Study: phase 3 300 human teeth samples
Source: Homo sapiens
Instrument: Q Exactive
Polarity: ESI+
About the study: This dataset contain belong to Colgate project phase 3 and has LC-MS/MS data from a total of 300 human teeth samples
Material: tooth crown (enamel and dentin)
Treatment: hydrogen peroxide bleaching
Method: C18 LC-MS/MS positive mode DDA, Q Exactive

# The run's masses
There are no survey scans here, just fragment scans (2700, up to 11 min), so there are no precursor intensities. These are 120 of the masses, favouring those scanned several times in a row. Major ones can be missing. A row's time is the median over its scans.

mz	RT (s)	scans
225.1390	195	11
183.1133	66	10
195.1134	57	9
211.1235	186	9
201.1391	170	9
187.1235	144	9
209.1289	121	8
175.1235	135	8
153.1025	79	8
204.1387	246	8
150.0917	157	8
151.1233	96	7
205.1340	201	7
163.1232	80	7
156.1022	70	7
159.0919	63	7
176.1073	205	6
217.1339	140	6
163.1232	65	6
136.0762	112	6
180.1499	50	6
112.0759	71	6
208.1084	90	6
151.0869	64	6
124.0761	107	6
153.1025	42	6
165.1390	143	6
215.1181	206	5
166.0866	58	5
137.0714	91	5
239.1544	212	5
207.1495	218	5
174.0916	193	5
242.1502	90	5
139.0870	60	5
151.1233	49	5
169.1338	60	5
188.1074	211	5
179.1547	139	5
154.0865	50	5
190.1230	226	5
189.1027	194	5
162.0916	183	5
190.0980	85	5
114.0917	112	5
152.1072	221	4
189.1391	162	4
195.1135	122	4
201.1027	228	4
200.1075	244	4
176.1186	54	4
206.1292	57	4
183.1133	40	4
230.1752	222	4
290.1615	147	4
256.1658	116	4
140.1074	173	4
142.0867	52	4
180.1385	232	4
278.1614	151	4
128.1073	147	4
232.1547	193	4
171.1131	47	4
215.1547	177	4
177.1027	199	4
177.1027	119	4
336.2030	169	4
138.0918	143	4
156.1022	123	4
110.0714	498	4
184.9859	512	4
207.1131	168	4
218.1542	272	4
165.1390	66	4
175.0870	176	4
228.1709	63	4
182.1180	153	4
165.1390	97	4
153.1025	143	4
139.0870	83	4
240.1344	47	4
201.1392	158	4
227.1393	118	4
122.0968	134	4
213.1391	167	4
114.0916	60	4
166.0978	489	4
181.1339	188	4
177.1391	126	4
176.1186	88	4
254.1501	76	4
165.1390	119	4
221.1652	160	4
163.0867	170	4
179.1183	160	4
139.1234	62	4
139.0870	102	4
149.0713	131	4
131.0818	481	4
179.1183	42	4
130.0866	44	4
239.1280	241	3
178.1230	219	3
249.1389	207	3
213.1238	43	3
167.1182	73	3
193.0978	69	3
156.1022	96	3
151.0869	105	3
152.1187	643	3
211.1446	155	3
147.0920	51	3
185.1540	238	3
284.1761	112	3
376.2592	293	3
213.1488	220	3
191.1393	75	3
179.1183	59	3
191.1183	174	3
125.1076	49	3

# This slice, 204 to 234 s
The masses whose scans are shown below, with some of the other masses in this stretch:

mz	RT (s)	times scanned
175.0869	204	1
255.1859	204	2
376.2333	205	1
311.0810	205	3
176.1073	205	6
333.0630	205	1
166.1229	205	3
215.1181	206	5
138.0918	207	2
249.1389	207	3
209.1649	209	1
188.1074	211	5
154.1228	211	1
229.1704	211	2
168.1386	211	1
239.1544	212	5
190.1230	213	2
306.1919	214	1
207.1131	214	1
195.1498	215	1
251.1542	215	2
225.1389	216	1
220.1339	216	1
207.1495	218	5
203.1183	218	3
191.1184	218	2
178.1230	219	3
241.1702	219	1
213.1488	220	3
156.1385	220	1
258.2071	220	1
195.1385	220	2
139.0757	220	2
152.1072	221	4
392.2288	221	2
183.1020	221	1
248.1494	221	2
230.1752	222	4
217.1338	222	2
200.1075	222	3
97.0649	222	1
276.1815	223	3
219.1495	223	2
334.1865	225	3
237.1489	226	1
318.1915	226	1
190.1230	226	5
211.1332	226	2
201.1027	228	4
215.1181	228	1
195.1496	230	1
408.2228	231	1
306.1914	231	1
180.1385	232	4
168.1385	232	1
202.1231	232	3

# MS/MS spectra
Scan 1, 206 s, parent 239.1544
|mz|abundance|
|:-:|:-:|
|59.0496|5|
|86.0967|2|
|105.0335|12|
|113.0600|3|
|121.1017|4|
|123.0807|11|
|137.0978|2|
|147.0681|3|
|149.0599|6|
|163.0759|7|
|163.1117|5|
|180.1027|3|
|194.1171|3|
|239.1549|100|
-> Small ions: 121.1017 C9H13+, 86.0967 C5H12N+, 59.0496 C3H7O+. Commonly read as 86.0967 (leucine or isoleucine immonium), though other structures fit. No confident formula. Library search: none.

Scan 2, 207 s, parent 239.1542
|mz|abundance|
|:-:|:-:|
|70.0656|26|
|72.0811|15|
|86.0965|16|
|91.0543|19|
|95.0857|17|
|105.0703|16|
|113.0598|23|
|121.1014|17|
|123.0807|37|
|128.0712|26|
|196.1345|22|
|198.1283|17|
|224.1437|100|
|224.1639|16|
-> Small ions: 105.0703 C8H9+, 91.0543 C7H7+, 86.0965 C5H12N+, 72.0811 C4H10N+, 70.0656 C4H8N+. Commonly read as 91.0543 (benzyl or tropylium), 86.0965 (leucine or isoleucine immonium), 70.0656 (proline immonium), though other structures fit. No confident formula. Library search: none.

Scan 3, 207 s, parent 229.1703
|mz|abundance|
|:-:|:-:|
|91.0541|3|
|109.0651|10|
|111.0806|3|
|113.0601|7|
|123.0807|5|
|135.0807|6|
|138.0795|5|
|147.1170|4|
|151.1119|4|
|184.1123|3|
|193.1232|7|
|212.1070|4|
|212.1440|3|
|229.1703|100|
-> Neutral losses: NH3 to 212.1440, C2H7N to 184.1123. Small ions: 147.1170 C11H15+, 91.0541 C7H7+. Commonly read as 91.0541 (benzyl or tropylium), though other structures fit. No confident formula. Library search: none.

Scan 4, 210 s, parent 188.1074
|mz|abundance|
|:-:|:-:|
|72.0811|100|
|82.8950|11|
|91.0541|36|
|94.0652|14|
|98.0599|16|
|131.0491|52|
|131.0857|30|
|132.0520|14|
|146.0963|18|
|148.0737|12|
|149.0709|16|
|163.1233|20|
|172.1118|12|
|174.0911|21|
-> Tentative composition C12H14NO+. (p = 0.85).
Assigned peaks:
- 174.0911: C11H12NO+ (loss of CH2)
- 146.0963: C10H12N+ (loss of C2H2O)
- 131.0857: C10H11+ (loss of C2H3NO)
- 131.0491: C9H7O+ (loss of C3H7N)
- 98.0599: C5H8NO+ (loss of C7H6)
- 94.0652: C6H8N+ (loss of C6H6O)
- 91.0541: C7H7+ (loss of C5H7NO)
- 72.0811: C4H10N+

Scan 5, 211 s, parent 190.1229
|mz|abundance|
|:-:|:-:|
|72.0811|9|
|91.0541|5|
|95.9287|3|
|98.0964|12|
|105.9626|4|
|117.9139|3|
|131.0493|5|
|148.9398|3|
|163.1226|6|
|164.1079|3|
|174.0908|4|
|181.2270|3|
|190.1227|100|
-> Likely formula C12H15NO ([M+H]+, ion C12H16NO+). (p = 0.87).
Assigned peaks:
- 190.1227: C12H16NO+ (precursor)
- 174.0908: C11H12NO+ (loss of CH4)
- 164.1079: C10H14NO+ (loss of C2H2)
- 131.0493: C9H7O+ (loss of C3H9N)
- 98.0964: C6H12N+ (loss of C6H4O)
- 91.0541: C7H7+ (loss of C5H9NO)
- 72.0811: C4H10N+

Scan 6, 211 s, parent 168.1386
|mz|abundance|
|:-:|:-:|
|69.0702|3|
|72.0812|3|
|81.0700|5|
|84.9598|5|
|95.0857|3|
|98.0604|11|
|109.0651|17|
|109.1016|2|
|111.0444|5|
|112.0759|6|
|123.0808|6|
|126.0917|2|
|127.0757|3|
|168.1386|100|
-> Likely formula C10H17NO ([M+H]+, ion C10H18NO+). (p = 0.87).
Assigned peaks:
- 168.1386: C10H18NO+ (precursor)
- 126.0917: C7H12NO+ (loss of C3H6)
- 123.0808: C8H11O+ (loss of C2H7N)
- 112.0759: C6H10NO+ (loss of C4H8)
- 109.1016: C8H13+ (loss of C2H5NO)
- 109.0651: C7H9O+ (loss of C3H9N)
- 98.0604: C5H8NO+ (loss of C5H10)
- 95.0857: C7H11+ (loss of C3H7NO)
- 81.0700: C6H9+ (loss of C4H9NO)
- 72.0812: C4H10N+ (loss of C6H8O)
- 69.0702: C5H9+ (loss of C5H9NO)

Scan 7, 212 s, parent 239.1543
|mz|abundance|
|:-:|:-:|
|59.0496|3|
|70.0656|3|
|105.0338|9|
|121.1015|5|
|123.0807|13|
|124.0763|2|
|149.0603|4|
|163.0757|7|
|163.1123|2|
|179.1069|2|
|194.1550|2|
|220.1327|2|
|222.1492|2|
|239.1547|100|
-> Small ions: 70.0656 C4H8N+, 59.0496 C3H7O+. Commonly read as 70.0656 (proline immonium), though other structures fit. No confident formula. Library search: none.

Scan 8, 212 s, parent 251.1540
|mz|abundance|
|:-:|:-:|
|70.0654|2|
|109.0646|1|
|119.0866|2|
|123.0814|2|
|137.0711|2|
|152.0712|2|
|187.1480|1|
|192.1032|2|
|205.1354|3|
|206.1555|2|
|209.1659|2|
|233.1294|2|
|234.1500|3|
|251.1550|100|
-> Tentative composition C17H19N2+. A better scan would help confirm this.

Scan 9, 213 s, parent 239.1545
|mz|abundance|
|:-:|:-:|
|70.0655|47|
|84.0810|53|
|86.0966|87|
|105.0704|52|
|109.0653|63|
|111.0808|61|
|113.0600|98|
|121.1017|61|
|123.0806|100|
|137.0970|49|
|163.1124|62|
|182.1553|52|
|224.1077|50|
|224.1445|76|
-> Small ions: 105.0704 C8H9+, 86.0966 C5H12N+. Commonly read as 86.0966 (leucine or isoleucine immonium), though other structures fit. No confident formula. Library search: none.

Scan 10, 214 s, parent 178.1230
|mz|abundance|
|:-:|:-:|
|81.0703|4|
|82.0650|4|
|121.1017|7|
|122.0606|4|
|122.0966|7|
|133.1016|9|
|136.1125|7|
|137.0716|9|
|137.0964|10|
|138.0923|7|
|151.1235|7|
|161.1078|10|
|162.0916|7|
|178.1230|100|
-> Tentative composition C11H16NO+. (p = 0.68).
Assigned peaks:
- 178.1230: C11H16NO+ (precursor)
- 162.0916: C10H12NO+ (loss of CH4)
- 138.0923: C8H12NO+ (loss of C3H4)
- 137.0964: C9H13O+ (loss of C2H3N)
- 136.1125: C9H14N+ (loss of C2H2O)
- 133.1016: C10H13+ (loss of CH3NO)
- 122.0966: C8H12N+ (loss of C3H4O)
- 122.0606: C7H8NO+ (loss of C4H8)
- 121.1017: C9H13+ (loss of C2H3NO)
- 82.0650: C5H8N+ (loss of C6H8O)
- 81.0703: C6H9+ (loss of C5H7NO)

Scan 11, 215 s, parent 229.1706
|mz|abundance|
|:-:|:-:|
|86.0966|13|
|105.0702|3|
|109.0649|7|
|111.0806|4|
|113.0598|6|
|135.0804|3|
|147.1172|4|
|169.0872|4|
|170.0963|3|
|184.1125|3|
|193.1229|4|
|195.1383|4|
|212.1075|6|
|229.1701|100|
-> Neutral losses: C2H7N to 184.1125, C3H9N to 170.0963. Small ions: 147.1172 C11H15+, 105.0702 C8H9+. No confident formula. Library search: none.

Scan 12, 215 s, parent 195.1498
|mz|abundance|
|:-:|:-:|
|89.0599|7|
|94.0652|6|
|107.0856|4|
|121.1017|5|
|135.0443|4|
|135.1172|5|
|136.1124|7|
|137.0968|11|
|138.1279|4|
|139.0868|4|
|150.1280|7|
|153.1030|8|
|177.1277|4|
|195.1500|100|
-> Tentative composition C11H19N2O+. A better scan would help confirm this. (p = 0.89).
Assigned peaks:
- 195.1500: C11H19N2O+ (precursor)
- 153.1030: C8H13N2O+ (loss of C3H6)
- 150.1280: C10H16N+ (loss of CH3NO)
- 139.0868: C7H11N2O+ (loss of C4H8)
- 138.1279: C9H16N+ (loss of C2H3NO)
- 137.0968: C9H13O+ (loss of C2H6N2)
- 136.1124: C9H14N+ (loss of C2H5NO)
- 135.1172: C10H15+ (loss of CH4N2O)
- 121.1017: C9H13+ (loss of C2H6N2O)
- 107.0856: C8H11+ (loss of C3H8N2O)
- 94.0652: C6H8N+

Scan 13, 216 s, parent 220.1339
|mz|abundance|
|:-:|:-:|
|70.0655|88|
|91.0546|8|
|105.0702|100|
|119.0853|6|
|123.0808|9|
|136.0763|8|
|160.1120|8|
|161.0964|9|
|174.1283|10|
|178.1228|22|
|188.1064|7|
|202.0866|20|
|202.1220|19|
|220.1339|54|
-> Likely formula C13H17NO2 ([M+H]+, ion C13H18NO2+). (p = 0.85).
Possible structures for C13H17NO2 [M+H]+ (probability):
- 2-phenylethyl (2S)-pyrrolidine-2-carboxylate, O=C(OCCc1ccccc1)C1CCCN1 (6%)
- (2-ethylphenyl) pyrrolidine-2-carboxylate, CCc1ccccc1OC(=O)C1CCCN1 (4%)
- other (90%)
Assigned peaks:
- 220.1339: C13H18NO2+ (precursor)
- 178.1228: C11H16NO+ (loss of C2H2O)
- 174.1283: C12H16N+ (loss of CH2O2)
- 161.0964: C11H13O+ (loss of C2H5NO)
- 160.1120: C11H14N+ (loss of C2H4O2)
- 136.0763: C8H10NO+ (loss of C5H8O)
- 123.0808: C8H11O+ (loss of C5H7NO)
- 119.0853: C9H11+
- 105.0702: C8H9+
- 91.0546: C7H7+
- 70.0655: C4H8N+

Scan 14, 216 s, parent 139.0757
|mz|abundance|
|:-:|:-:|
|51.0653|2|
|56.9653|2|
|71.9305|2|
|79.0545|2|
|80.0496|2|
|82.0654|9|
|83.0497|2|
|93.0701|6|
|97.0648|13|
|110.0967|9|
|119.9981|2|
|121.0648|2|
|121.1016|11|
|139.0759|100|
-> Likely formula C8H10O2 ([M+H]+, ion C8H11O2+).

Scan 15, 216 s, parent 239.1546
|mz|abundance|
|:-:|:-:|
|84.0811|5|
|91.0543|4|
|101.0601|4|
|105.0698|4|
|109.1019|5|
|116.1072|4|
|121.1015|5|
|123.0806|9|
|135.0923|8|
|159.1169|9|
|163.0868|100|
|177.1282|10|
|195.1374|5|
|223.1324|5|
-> Small ions: 159.1169 C12H15+, 135.0923 C8H11N2+, 121.1015 C9H13+. No confident formula. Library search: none.

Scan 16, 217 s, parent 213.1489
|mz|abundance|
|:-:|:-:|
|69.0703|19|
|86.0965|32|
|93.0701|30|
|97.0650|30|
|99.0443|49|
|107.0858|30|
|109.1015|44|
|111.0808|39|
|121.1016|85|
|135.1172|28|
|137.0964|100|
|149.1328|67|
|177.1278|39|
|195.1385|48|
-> Neutral losses: H2O to 195.1385, 2 H2O to 177.1278, CH2O2 + H2O to 149.1328. Small ions: 149.1328 C11H17+, 137.0964 C9H13O+, 135.1172 C10H15+, 121.1016 C9H13+, 111.0808 C7H11O+, 109.1015 C8H13+, 107.0858 C8H11+, 99.0443 C5H7O2+, 97.0650 C6H9O+, 93.0701 C7H9+, 69.0703 C5H9+. No confident formula. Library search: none.

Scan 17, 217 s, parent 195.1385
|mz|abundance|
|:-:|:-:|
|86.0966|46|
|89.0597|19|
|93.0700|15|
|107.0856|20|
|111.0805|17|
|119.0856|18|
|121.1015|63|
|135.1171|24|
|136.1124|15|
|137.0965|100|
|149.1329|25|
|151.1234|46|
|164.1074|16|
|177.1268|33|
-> Neutral losses: CH2O2 to 149.1329, C2H4O2 to 135.1171. Small ions: 164.1074 C10H14NO+, 151.1234 C9H15N2+, 149.1329 C11H17+, 137.0965 C9H13O+, 136.1124 C9H14N+, 135.1171 C10H15+, 121.1015 C9H13+, 119.0856 C9H11+, 111.0805 C7H11O+, 107.0856 C8H11+, 93.0700 C7H9+, 89.0597 C4H9O2+, 86.0966 C5H12N+. Commonly read as 89.0597 (polyethylene glycol unit), 86.0966 (leucine or isoleucine immonium), though other structures fit. No confident formula. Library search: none.

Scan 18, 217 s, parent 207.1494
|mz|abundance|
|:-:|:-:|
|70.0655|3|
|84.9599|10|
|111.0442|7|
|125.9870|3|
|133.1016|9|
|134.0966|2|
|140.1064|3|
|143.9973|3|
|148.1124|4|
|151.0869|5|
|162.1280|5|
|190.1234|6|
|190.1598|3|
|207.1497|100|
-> Elutes with scan 5, and the two masses fit one molecule, C12H15NO, as [M+H]+ there and [M+NH4]+ here. That would make the ion C12H19N2O+.
Assigned peaks:
- 207.1497: C12H19N2O+ (precursor)
- 190.1234: C12H16NO+ (loss of NH3)
- 162.1280: C11H16N+ (loss of CH3NO)
- 151.0869: C8H11N2O+ (loss of C4H8)
- 148.1124: C10H14N+ (loss of C2H5NO)
- 140.1064: C8H14NO+ (loss of C4H5N)
- 134.0966: C9H12N+ (loss of C3H7NO)
- 133.1016: C10H13+ (loss of C2H6N2O)
- 70.0655: C4H8N+

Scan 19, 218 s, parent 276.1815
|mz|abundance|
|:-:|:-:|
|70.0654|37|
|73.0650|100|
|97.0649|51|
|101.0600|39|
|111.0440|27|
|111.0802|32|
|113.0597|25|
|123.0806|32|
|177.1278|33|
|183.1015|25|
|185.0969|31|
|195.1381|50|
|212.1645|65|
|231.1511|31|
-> Composition C13H26NO5+; not identified further. A better scan would help confirm this. (p = 0.94).
Assigned peaks:
- 212.1645: C12H22NO2+ (loss of CH2O2 + H2O)
- 195.1381: C12H19O2+
- 183.1015: C10H15O3+
- 177.1278: C12H17O+
- 123.0806: C8H11O+
- 113.0597: C6H9O2+
- 111.0802: C7H11O+
- 111.0440: C6H7O2+
- 101.0600: C5H9O2+
- 97.0649: C6H9O+
- 73.0650: C4H9O+

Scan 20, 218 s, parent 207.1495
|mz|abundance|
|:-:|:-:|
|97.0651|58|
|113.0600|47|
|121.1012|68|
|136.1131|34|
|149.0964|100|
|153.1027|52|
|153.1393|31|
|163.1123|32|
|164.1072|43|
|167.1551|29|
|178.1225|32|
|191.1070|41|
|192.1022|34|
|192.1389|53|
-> Appears at about the same time as scan 5, and the two masses fit one molecule, C12H15NO, as [M+H]+ there and [M+NH4]+ here. So this ion is probably C12H19N2O+.
Assigned peaks:
- 178.1225: C11H16NO+ (loss of CH3N)
- 164.1072: C10H14NO+ (loss of C2H5N)
- 163.1123: C11H15O+ (loss of CH4N2)
- 153.1393: C9H17N2+ (loss of C3H2O)
- 153.1027: C8H13N2O+ (loss of C4H6)
- 149.0964: C10H13O+ (loss of C2H6N2)
- 136.1131: C9H14N+ (loss of C3H5NO)
- 121.1012: C9H13+ (loss of C3H6N2O)
- 97.0651: C6H9O+

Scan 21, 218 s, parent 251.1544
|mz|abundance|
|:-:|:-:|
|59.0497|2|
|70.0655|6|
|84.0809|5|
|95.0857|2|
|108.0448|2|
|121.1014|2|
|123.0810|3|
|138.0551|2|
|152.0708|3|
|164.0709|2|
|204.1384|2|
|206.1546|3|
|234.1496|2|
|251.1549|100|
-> Tentative composition C17H19N2+.

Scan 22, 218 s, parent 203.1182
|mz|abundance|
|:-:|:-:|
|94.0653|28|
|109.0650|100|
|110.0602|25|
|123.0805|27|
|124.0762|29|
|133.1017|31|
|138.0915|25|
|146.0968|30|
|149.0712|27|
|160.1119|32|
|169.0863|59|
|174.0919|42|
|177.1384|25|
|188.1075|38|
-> Composition C12H15N2O+; not identified further. A better scan would help confirm this. (p = 0.91).
Assigned peaks:
- 174.0919: C11H12NO+ (loss of CH3N)
- 160.1119: C11H14N+ (loss of HNCO)
- 149.0712: C8H9N2O+ (loss of C4H6)
- 146.0968: C10H12N+ (loss of C2H3NO)
- 138.0915: C8H12NO+ (loss of C4H3N)
- 133.1017: C10H13+ (loss of C2H2N2O)
- 124.0762: C7H10NO+ (loss of C5H5N)
- 123.0805: C8H11O+ (loss of C4H4N2)
- 110.0602: C6H8NO+ (loss of C6H7N)
- 109.0650: C7H9O+ (loss of C5H6N2)
- 94.0653: C6H8N+

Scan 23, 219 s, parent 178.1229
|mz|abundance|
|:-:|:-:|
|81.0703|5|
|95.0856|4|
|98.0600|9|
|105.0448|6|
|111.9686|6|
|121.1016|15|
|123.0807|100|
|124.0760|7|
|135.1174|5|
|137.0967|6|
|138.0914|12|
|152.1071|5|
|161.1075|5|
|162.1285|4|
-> Likely formula C11H15NO ([M+H]+, ion C11H16NO+). (p = 0.73).
Assigned peaks:
- 152.1071: C9H14NO+ (loss of C2H2)
- 138.0914: C8H12NO+ (loss of C3H4)
- 137.0967: C9H13O+ (loss of C2H3N)
- 135.1174: C10H15+ (loss of HNCO)
- 124.0760: C7H10NO+ (loss of C4H6)
- 123.0807: C8H11O+ (loss of C3H5N)
- 121.1016: C9H13+ (loss of C2H3NO)
- 98.0600: C5H8NO+ (loss of C6H8)
- 95.0856: C7H11+ (loss of C4H5NO)
- 81.0703: C6H9+ (loss of C5H7NO)

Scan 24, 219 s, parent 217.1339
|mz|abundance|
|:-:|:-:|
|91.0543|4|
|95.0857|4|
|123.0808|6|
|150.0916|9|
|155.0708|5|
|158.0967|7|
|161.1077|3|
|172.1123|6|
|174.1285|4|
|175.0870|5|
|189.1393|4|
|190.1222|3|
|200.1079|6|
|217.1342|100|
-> Likely formula C13H16N2O ([M+H]+, ion C13H17N2O+). (p = 0.84).
Assigned peaks:
- 217.1342: C13H17N2O+ (precursor)
- 200.1079: C13H14NO+ (loss of NH3)
- 190.1222: C12H16NO+ (loss of HCN)
- 189.1393: C12H17N2+ (loss of CO)
- 175.0870: C10H11N2O+ (loss of C3H6)
- 174.1285: C12H16N+ (loss of HNCO)
- 172.1123: C12H14N+ (loss of CH3NO)
- 161.1077: C10H13N2+ (loss of C3H4O)
- 158.0967: C11H12N+ (loss of C2H5NO)
- 150.0916: C9H12NO+ (loss of C4H5N)
- 123.0808: C8H11O+ (loss of C5H6N2)
- 95.0857: C7H11+
- 91.0543: C7H7+

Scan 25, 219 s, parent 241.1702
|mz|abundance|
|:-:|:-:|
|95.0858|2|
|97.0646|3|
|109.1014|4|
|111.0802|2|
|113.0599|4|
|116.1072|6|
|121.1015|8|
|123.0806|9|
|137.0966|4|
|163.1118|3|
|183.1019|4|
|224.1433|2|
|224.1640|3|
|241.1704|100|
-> Composition C16H21N2+; not identified further. A better scan would help confirm this.

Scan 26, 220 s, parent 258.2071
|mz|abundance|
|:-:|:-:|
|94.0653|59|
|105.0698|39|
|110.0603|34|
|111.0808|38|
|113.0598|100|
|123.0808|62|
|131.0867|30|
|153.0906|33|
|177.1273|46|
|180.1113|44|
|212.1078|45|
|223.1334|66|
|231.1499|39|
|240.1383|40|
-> Small ions: 113.0598 C6H9O2+, 111.0808 C7H11O+. No confident formula. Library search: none.

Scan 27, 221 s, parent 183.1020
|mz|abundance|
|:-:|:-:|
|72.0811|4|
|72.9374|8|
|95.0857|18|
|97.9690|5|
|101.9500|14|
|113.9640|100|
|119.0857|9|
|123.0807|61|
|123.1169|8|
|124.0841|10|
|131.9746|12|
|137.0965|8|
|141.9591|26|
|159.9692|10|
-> Likely formula C10H14O3 ([M+H]+, ion C10H15O3+). Some main peaks are unassigned, so the spectrum may be mixed.

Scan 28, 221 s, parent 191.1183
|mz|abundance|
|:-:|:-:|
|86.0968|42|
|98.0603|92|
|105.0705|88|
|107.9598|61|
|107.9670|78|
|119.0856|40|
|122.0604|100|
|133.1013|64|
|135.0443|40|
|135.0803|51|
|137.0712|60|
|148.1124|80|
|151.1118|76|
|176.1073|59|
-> Tentative composition C11H15N2O+. A better scan would help confirm this. (p = 0.80).
Assigned peaks:
- 151.1118: C10H15O+ (loss of CN2)
- 148.1124: C10H14N+ (loss of HNCO)
- 137.0712: C7H9N2O+ (loss of C4H6)
- 135.0803: C9H11O+ (loss of C2H4N2)
- 133.1013: C10H13+ (loss of CH2N2O)
- 122.0604: C7H8NO+ (loss of C4H7N)
- 119.0856: C9H11+ (loss of C2H4N2O)
- 105.0705: C8H9+ (loss of C3H6N2O)
- 98.0603: C5H8NO+ (loss of C6H7N)
- 86.0968: C5H12N+

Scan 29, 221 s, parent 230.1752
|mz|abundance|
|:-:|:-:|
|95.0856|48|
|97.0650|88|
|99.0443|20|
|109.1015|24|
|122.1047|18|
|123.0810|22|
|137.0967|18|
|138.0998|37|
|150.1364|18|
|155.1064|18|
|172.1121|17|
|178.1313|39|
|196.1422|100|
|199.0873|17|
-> Likely formula C12H20O3 ([M+NH4]+, ion C12H24NO3+). (p = 0.90).
Assigned peaks:
- 155.1064: C9H15O2+ (loss of C3H9NO)
- 137.0967: C9H13O+
- 123.0810: C8H11O+
- 109.1015: C8H13+
- 99.0443: C5H7O2+
- 97.0650: C6H9O+
- 95.0856: C7H11+

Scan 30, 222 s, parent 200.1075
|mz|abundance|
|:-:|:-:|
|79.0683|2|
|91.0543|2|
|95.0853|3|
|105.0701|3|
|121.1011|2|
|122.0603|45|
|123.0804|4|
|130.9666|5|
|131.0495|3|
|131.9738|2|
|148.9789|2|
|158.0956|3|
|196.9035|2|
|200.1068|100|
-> Appears at about the same time as scan 24, and the two masses fit one molecule, C13H16N2O, as [M+H]+ there and [M+H-NH3]+ here. That would make the ion C13H14NO+.
Assigned peaks:
- 200.1068: C13H14NO+ (precursor)
- 131.0495: C9H7O+ (loss of C4H7N)
- 123.0804: C8H11O+ (loss of C5H3N)
- 122.0603: C7H8NO+ (loss of C6H6)
- 105.0701: C8H9+ (loss of C5H5NO)
- 95.0853: C7H11+
- 91.0543: C7H7+

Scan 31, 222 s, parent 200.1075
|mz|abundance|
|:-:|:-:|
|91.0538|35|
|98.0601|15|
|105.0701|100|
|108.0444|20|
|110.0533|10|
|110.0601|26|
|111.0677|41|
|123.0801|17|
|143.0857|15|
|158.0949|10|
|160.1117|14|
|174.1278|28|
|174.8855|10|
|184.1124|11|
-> Comes out with scan 24, and the two masses fit one molecule, C13H16N2O, as [M+H]+ there and [M+H-NH3]+ here. So this ion is probably C13H14NO+.
Assigned peaks:
- 143.0857: C11H11+ (loss of C2H3NO)
- 123.0801: C8H11O+ (loss of C5H3N)
- 110.0601: C6H8NO+ (loss of C7H6)
- 108.0444: C6H6NO+ (loss of C7H8)
- 105.0701: C8H9+ (loss of C5H5NO)
- 98.0601: C5H8NO+
- 91.0538: C7H7+

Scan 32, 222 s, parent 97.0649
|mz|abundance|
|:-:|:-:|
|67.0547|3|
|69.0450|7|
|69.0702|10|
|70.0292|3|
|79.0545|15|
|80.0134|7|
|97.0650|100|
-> Likely formula C6H8O ([M+H]+, ion C6H9O+). (p = 0.85).
Possible structures for C6H8O [M+H]+ (probability):
- 2-cyclohexen-1-one, O=C1C=CCCC1 (13%)
- 3-methyl-2-cyclopenten-1-one, CC1=CC(=O)CC1 (11%)
- CC1=CCCC1=O (6%)
- other (70%)
Assigned peaks:
- 97.0650: C6H9O+ (precursor)
- 79.0545: C6H7+ (loss of H2O)
- 69.0702: C5H9+ (loss of CO)
- 67.0547: C5H7+ (loss of CH2O)

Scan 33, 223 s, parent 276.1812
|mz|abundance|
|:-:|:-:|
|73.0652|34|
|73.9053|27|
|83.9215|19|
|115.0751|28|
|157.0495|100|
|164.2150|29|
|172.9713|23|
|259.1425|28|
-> Tentative composition C13H26NO5+. A better scan would help confirm this.

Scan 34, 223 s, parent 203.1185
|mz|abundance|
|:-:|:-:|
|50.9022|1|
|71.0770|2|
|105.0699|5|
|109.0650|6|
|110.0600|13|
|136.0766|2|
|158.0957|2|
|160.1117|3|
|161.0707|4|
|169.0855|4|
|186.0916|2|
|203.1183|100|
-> Tentative composition C12H15N2O+. A better scan would help confirm this. (p = 0.88).
Assigned peaks:
- 203.1183: C12H15N2O+ (precursor)
- 186.0916: C12H12NO+ (loss of NH3)
- 161.0707: C9H9N2O+ (loss of C3H6)
- 160.1117: C11H14N+ (loss of HNCO)
- 136.0766: C8H10NO+ (loss of C4H5N)
- 110.0600: C6H8NO+ (loss of C6H7N)
- 109.0650: C7H9O+ (loss of C5H6N2)
- 105.0699: C8H9+ (loss of C4H6N2O)

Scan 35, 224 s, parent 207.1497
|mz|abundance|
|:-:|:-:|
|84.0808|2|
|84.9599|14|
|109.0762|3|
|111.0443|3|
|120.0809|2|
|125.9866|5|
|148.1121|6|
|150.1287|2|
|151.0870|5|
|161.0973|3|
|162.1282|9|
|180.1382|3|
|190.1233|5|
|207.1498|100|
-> This mass peaks at the same time as that of scan 5, and the two masses fit one molecule, C12H15NO, as [M+H]+ there and [M+NH4]+ here. The ion is then C12H19N2O+.
Assigned peaks:
- 207.1498: C12H19N2O+ (precursor)
- 190.1233: C12H16NO+ (loss of NH3)
- 180.1382: C11H18NO+ (loss of HCN)
- 162.1282: C11H16N+ (loss of CH3NO)
- 161.0973: C11H13O+ (loss of CH6N2)
- 151.0870: C8H11N2O+ (loss of C4H8)
- 150.1287: C10H16N+ (loss of C2H3NO)
- 148.1121: C10H14N+ (loss of C2H5NO)
- 120.0809: C8H10N+ (loss of C4H9NO)
- 109.0762: C6H9N2+ (loss of C6H10O)
- 84.0808: C5H10N+

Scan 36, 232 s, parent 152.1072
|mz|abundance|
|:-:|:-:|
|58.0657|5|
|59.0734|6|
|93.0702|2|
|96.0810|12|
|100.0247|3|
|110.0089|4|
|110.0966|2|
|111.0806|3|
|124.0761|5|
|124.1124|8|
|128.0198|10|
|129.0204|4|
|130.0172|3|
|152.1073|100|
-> Tentative composition C9H14NO+. (p = 0.88).
Assigned peaks:
- 152.1073: C9H14NO+ (precursor)
- 124.1124: C8H14N+ (loss of CO)
- 124.0761: C7H10NO+ (loss of C2H4)
- 111.0806: C7H11O+ (loss of C2H3N)
- 110.0966: C7H12N+ (loss of C2H2O)
- 96.0810: C6H10N+ (loss of C3H4O)
- 93.0702: C7H9+ (loss of C2H5NO)
- 58.0657: C3H8N+ (loss of C6H6O)

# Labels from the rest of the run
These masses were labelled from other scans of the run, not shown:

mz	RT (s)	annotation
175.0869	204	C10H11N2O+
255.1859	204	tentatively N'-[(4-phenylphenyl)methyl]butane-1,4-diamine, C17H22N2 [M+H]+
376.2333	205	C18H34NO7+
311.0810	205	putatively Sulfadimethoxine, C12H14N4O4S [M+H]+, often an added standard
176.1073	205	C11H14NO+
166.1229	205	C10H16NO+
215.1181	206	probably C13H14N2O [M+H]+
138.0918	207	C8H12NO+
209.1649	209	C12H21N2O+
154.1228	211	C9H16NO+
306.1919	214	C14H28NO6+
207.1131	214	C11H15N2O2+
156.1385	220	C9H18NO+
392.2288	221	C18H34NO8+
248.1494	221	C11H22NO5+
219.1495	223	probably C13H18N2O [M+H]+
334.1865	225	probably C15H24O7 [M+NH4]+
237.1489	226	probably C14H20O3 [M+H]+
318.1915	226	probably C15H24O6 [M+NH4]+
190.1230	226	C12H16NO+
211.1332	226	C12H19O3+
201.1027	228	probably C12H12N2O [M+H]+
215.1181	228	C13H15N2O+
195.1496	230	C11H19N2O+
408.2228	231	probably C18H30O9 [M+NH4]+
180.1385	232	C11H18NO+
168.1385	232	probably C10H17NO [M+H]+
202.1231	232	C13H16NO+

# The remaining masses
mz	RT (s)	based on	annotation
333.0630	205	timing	probably [M+Na]+ of the molecule that gives 311.0810 (putatively Sulfadimethoxine), often an added standard
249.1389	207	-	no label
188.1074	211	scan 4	tentatively C12H14NO+
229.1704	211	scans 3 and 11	no label
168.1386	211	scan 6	probably C10H17NO [M+H]+
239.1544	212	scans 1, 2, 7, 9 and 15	no label
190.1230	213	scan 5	probably C12H15NO [M+H]+
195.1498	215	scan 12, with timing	probably [M+NH4]+ of the molecule that gives 178.1230 (C11H15NO)
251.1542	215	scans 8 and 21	tentatively C17H19N2+
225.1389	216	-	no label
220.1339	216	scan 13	probably C13H17NO2 [M+H]+
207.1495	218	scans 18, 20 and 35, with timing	probably [M+NH4]+ of the molecule that gives 190.1230 (C12H15NO)
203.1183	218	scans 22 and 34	probably C12H15N2O+
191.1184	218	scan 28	tentatively C11H15N2O+
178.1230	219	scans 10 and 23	probably C11H15NO [M+H]+
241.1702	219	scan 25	probably C16H21N2+
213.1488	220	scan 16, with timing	probably [M+H]+ of the molecule that gives 230.1752 (C12H20O3)
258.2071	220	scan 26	no label
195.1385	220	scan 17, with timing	probably [M+H-H2O]+ of the molecule that gives 230.1752 (C12H20O3)
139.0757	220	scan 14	probably C8H10O2 [M+H]+
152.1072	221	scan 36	tentatively C9H14NO+
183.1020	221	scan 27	probably C10H14O3 [M+H]+ (the spectrum may be mixed)
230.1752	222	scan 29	probably C12H20O3 [M+NH4]+
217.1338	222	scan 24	probably C13H16N2O [M+H]+
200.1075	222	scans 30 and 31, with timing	probably [M+H-NH3]+ of the molecule that gives 217.1338 (C13H16N2O)
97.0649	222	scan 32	probably C6H8O [M+H]+
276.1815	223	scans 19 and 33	probably C13H26NO5+
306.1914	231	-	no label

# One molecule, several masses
- At 205 s, 2 masses probably come from one molecule, putatively Sulfadimethoxine (C12H14N4O4S), often an added standard: 311.0810 [M+H]+ and 333.0630 [M+Na]+.
- At 213 s, 2 masses probably come from one molecule, C12H15NO: 190.1230 [M+H]+ and 207.1495 [M+NH4]+.
- At 219 s, 2 masses probably come from one molecule, C11H15NO: 178.1230 [M+H]+ and 195.1498 [M+NH4]+.
- At 222 s, 3 masses probably come from one molecule, C12H20O3: 230.1752 [M+NH4]+, 213.1488 [M+H]+ and 195.1385 [M+H-H2O]+.
- At 222 s, 2 masses probably come from one molecule, C13H16N2O: 217.1338 [M+H]+ and 200.1075 [M+H-NH3]+.